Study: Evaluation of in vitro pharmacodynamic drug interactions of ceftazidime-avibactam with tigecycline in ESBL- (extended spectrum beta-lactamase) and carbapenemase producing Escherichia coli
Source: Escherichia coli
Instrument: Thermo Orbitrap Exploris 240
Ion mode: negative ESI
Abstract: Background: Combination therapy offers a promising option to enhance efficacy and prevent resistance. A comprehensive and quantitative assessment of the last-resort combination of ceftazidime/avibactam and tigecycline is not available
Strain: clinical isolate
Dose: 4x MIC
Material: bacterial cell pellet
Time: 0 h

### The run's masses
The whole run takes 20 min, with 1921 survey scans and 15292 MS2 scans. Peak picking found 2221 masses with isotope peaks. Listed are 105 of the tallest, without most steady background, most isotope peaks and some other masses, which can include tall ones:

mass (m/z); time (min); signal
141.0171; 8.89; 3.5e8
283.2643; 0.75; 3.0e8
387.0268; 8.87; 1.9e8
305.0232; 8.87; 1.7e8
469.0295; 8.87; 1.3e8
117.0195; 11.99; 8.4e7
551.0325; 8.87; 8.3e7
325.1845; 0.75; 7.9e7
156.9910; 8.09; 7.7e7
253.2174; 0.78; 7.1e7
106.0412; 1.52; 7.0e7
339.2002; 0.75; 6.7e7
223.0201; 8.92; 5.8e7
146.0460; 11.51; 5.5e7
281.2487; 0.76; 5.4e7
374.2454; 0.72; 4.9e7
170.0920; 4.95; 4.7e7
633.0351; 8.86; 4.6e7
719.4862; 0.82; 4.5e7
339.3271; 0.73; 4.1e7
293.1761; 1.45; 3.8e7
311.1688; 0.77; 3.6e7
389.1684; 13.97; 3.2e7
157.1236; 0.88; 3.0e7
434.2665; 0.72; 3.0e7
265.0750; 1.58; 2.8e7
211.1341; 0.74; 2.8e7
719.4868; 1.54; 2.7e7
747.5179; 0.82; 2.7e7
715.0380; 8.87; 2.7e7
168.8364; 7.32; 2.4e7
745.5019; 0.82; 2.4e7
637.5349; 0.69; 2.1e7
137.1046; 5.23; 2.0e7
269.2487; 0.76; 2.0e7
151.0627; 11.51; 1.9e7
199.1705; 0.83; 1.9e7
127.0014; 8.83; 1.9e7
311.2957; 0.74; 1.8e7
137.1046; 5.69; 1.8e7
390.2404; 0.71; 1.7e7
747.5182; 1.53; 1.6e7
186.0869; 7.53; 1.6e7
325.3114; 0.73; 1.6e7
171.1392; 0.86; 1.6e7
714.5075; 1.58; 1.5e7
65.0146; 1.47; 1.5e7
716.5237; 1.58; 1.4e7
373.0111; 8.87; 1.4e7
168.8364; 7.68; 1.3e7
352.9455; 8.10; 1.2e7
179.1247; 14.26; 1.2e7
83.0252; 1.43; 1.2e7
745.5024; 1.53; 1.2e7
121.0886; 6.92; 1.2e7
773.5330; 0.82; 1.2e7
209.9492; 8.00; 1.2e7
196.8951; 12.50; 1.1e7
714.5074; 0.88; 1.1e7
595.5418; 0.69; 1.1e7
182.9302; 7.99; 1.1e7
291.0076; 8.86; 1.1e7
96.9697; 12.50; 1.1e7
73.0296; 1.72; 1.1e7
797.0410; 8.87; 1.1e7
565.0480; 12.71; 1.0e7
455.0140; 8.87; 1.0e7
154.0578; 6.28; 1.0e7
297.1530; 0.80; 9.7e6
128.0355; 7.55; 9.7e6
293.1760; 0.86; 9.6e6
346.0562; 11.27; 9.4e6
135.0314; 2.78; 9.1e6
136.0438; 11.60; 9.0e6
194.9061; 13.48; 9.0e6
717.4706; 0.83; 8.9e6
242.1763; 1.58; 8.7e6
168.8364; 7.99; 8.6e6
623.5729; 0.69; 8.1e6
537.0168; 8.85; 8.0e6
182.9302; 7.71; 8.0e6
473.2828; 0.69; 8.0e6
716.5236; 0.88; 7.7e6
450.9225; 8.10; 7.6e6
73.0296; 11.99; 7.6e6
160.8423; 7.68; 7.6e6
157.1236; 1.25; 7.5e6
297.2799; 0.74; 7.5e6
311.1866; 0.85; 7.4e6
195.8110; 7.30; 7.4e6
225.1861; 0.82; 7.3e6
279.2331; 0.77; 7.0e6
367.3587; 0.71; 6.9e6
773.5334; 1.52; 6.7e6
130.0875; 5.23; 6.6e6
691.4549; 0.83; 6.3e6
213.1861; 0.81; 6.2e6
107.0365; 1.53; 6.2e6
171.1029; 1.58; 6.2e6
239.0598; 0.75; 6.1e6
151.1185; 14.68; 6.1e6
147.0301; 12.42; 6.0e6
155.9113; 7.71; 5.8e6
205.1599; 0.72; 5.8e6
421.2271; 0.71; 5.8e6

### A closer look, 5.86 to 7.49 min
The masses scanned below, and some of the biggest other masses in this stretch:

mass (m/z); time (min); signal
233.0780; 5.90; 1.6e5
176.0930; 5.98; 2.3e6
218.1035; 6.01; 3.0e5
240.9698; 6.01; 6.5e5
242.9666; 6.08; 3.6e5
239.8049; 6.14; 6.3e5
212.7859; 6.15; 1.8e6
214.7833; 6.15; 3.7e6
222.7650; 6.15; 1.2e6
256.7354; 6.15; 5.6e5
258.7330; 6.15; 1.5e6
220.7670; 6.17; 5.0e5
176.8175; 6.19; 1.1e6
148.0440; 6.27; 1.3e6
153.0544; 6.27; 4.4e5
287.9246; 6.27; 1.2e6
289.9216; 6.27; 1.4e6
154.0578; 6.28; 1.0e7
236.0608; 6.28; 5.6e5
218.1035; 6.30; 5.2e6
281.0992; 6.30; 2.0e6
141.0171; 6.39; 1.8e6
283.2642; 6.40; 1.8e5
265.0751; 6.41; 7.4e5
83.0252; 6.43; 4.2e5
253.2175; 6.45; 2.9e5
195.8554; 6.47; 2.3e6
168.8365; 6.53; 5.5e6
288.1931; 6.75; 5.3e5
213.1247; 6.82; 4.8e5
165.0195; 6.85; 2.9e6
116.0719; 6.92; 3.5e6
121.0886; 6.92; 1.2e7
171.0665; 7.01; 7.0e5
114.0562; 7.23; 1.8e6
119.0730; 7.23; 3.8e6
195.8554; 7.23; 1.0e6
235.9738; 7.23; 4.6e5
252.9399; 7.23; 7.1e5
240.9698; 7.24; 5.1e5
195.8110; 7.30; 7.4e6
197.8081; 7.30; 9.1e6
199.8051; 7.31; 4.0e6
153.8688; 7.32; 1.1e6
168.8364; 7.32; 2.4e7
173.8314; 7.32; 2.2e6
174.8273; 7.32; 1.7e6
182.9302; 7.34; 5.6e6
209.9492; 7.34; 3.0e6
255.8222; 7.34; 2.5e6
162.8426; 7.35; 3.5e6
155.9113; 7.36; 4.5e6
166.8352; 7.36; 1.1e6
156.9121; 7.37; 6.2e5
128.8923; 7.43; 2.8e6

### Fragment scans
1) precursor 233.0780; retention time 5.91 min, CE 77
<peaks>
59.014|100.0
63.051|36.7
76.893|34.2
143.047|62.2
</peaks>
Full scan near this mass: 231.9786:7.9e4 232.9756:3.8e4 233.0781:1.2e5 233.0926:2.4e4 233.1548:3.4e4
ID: The ion is C8H13N2O6-.

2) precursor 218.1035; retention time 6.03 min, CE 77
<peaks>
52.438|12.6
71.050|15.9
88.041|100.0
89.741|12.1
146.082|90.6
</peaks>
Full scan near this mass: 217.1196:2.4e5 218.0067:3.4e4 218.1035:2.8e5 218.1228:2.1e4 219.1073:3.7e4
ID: Best structure, with high confidence: pantothenic acid, CC(C)(CO)C(O)C(=O)NCCC(=O)O (C9H17NO5, [M-H]-).
Possible structures for C9H17NO5 [M-H]- (probability): pantothenic acid, CC(C)(CO)C(O)C(=O)NCCC(=O)O: 97%; none of these: 3%

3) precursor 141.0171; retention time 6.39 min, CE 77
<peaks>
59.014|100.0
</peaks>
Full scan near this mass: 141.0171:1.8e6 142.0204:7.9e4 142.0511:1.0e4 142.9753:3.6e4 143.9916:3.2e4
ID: Best ion formula, uncertain: C4H6NaO4-. This ion alone may not settle the call.

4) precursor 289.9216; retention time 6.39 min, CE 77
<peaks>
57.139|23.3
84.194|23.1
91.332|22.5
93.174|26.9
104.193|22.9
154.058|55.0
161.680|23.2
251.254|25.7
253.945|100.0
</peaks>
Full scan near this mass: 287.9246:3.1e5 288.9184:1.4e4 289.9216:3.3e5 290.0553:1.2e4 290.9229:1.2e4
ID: Reads as inorganic or metal-containing ion. This scan alone may not settle the call.

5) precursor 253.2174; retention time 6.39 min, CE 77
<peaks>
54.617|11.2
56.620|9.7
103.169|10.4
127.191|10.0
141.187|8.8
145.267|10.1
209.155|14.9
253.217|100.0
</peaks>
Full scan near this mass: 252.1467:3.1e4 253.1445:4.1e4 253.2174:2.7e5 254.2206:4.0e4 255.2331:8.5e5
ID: The ion is C16H29O2-. This scan alone may not settle the call.

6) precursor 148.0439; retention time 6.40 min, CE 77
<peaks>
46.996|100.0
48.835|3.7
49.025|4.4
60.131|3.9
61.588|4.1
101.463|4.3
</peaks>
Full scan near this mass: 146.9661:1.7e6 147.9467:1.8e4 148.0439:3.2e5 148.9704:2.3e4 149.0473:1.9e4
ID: [M-H]- of C5H11NO2S; best candidate, uncertain: Methionine, CSCCC(N)C(=O)O. This scan alone may not settle the call.
Possible structures for C5H11NO2S [M-H]- (probability): Methionine, CSCCC(N)C(=O)O: 56%; none of these: 44%

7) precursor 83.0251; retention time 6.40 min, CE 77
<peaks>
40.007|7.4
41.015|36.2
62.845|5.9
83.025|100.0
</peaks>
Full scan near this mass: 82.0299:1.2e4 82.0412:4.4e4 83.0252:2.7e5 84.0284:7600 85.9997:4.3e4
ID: Losses from the precursor: C2H2O to 41.015. Ion C3H3N2O-, likely [M-H]- of C3H4N2O; structure open.
Possible structures for C3H4N2O [M-H]- (probability): N-cyanoacetamide, CC(=O)NC#N: 45%; none of these: 55%

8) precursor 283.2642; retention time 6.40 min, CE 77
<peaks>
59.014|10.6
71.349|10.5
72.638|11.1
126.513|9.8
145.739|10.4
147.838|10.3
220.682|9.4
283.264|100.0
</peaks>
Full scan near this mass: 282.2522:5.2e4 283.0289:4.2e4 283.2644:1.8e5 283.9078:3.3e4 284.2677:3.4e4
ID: The ion is C18H35O2-. This scan alone may not settle the call.

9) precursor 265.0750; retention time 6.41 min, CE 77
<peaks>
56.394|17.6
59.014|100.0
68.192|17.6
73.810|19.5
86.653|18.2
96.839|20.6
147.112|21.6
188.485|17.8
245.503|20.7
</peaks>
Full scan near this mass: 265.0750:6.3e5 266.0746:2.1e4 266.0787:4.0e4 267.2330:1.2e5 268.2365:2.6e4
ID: The ion is C10H17O6S-. This scan alone may not settle the call. Some main peaks are unassigned, so the spectrum may be mixed.

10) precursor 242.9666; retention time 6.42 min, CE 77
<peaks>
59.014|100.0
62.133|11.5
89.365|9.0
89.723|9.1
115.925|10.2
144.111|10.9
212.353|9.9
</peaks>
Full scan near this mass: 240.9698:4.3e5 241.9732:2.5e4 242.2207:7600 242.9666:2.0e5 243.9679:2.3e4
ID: Best ion formula, uncertain: C9H8BrO3-.
Possible structures for C9H9BrO3 [M-H]- (probability): (3-bromo-4-hydroxyphenyl)methyl acetate, CC(=O)OCc1ccc(O)c(Br)c1: 15%; none of these: 85%

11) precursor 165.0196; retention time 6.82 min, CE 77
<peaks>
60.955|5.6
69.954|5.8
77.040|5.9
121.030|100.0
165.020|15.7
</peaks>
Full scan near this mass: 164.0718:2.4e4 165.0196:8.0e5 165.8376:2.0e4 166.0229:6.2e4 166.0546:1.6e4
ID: Ion C8H5O4-, likely [M-H]- of C8H6O4; structure open.
Possible structures for C8H6O4 [M-H]- (probability): Terephthalic acid, O=C(O)c1ccc(C(=O)O)cc1: 48%; none of these: 52%

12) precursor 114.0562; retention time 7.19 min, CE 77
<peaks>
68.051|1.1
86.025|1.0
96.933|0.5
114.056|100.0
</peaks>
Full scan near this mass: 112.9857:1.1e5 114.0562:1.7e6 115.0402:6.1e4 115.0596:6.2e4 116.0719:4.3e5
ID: The ion is C5H8NO2-.

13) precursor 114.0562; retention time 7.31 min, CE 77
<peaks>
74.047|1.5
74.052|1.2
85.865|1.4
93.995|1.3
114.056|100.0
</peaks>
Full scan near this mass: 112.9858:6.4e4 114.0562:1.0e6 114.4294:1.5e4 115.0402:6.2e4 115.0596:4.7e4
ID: The ion is C5H8NO2-.

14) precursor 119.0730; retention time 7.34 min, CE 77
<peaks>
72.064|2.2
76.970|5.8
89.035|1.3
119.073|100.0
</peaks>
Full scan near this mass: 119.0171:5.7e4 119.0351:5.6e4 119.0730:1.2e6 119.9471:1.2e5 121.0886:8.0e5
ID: Reads as inorganic or metal-containing ion. This scan alone may not settle the call.

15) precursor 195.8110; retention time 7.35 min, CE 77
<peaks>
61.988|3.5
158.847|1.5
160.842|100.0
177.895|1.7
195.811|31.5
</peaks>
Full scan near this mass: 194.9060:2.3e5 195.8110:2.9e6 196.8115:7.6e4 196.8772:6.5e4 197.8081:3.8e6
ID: Reads as inorganic or metal-containing ion. This scan alone may not settle the call.

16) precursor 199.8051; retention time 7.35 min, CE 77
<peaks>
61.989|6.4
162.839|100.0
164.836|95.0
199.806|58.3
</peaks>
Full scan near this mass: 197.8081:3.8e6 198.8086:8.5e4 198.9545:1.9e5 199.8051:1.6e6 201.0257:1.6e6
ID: Reads as inorganic or metal-containing ion. This scan alone may not settle the call.

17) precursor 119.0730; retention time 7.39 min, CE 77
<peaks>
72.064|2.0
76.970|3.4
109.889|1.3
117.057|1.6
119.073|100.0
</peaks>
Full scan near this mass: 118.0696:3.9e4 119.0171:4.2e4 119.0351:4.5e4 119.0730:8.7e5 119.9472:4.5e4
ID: Reads as inorganic or metal-containing ion. This scan alone may not settle the call.

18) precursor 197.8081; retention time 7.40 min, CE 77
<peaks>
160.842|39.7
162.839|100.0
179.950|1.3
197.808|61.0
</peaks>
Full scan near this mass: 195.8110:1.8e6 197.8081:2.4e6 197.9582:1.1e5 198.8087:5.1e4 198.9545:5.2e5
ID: Reads as inorganic or metal-containing ion. This scan alone may not settle the call.

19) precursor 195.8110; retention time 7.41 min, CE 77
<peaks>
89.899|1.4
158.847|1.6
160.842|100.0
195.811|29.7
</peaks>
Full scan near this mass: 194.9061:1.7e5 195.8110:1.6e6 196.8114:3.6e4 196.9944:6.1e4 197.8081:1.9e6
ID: Reads as inorganic or metal-containing ion. This scan alone may not settle the call.

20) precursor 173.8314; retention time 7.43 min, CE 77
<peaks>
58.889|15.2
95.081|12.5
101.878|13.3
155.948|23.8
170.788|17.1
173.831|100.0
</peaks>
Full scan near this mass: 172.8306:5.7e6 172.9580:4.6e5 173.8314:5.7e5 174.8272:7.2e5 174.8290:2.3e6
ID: Reads as inorganic or metal-containing ion.

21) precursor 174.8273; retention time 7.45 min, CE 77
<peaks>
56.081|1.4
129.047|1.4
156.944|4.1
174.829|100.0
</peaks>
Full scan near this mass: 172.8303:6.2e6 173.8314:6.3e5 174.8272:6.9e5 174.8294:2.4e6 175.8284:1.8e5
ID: Reads as inorganic or metal-containing ion. This scan alone may not settle the call.

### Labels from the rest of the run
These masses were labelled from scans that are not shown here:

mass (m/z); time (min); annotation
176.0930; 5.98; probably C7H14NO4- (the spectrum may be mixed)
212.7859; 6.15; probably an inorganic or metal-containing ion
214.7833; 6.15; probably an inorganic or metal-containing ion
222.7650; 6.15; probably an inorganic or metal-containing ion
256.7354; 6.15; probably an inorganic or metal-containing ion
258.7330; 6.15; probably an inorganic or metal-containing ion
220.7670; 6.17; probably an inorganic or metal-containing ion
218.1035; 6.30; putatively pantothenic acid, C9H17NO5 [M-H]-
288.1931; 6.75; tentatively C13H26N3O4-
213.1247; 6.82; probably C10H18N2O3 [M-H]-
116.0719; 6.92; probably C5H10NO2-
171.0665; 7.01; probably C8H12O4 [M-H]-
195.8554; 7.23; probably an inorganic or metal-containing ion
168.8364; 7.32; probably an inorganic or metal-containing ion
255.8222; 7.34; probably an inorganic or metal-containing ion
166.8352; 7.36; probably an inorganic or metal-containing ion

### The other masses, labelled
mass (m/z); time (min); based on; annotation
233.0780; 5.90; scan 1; C8H13N2O6-
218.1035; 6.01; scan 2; pantothenic acid, C9H17NO5 [M-H]-
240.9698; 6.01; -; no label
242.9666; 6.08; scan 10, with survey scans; probably an isotope peak of 240.9698, and not the ion that its scan alone suggests
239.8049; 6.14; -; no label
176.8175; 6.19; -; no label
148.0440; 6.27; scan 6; tentatively Methionine, C5H11NO2S [M-H]-
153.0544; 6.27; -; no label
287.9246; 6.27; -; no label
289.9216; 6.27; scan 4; probably an inorganic or metal-containing ion
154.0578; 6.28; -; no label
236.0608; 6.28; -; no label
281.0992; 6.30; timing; probably [M+NO3]- of the molecule that gives 218.1035 (putatively pantothenic acid)
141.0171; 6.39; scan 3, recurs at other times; tentatively C4H6NaO4- (perhaps background, or a peak's tail)
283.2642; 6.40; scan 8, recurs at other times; probably C18H35O2- (perhaps background, or a peak's tail)
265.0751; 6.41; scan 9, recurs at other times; probably C10H17O6S- (the spectrum may be mixed) (perhaps background, or a peak's tail)
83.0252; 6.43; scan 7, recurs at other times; probably C3H4N2O [M-H]- (perhaps background, or a peak's tail)
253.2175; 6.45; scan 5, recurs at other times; probably C16H29O2- (perhaps background, or a peak's tail)
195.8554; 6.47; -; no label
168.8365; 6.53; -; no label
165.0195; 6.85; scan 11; probably C8H6O4 [M-H]-
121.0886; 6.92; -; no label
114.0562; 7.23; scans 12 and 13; C5H8NO2-
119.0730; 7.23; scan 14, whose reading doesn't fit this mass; no label
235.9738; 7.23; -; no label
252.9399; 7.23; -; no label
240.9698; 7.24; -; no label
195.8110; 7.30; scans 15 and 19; probably an inorganic or metal-containing ion
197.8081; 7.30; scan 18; probably an inorganic or metal-containing ion
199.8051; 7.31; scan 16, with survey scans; probably an isotope peak of 197.8081
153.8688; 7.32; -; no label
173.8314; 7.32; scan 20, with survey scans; probably an isotope peak of 170.8334
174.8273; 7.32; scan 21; probably an inorganic or metal-containing ion
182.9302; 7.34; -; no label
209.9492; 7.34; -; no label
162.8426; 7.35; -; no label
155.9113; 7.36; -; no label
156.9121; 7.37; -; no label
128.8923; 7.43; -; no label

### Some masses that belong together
- At 6.30 min, 2 masses probably come from one molecule, putatively pantothenic acid (C9H17NO5): 218.1035 [M-H]- and 281.0992 [M+NO3]-.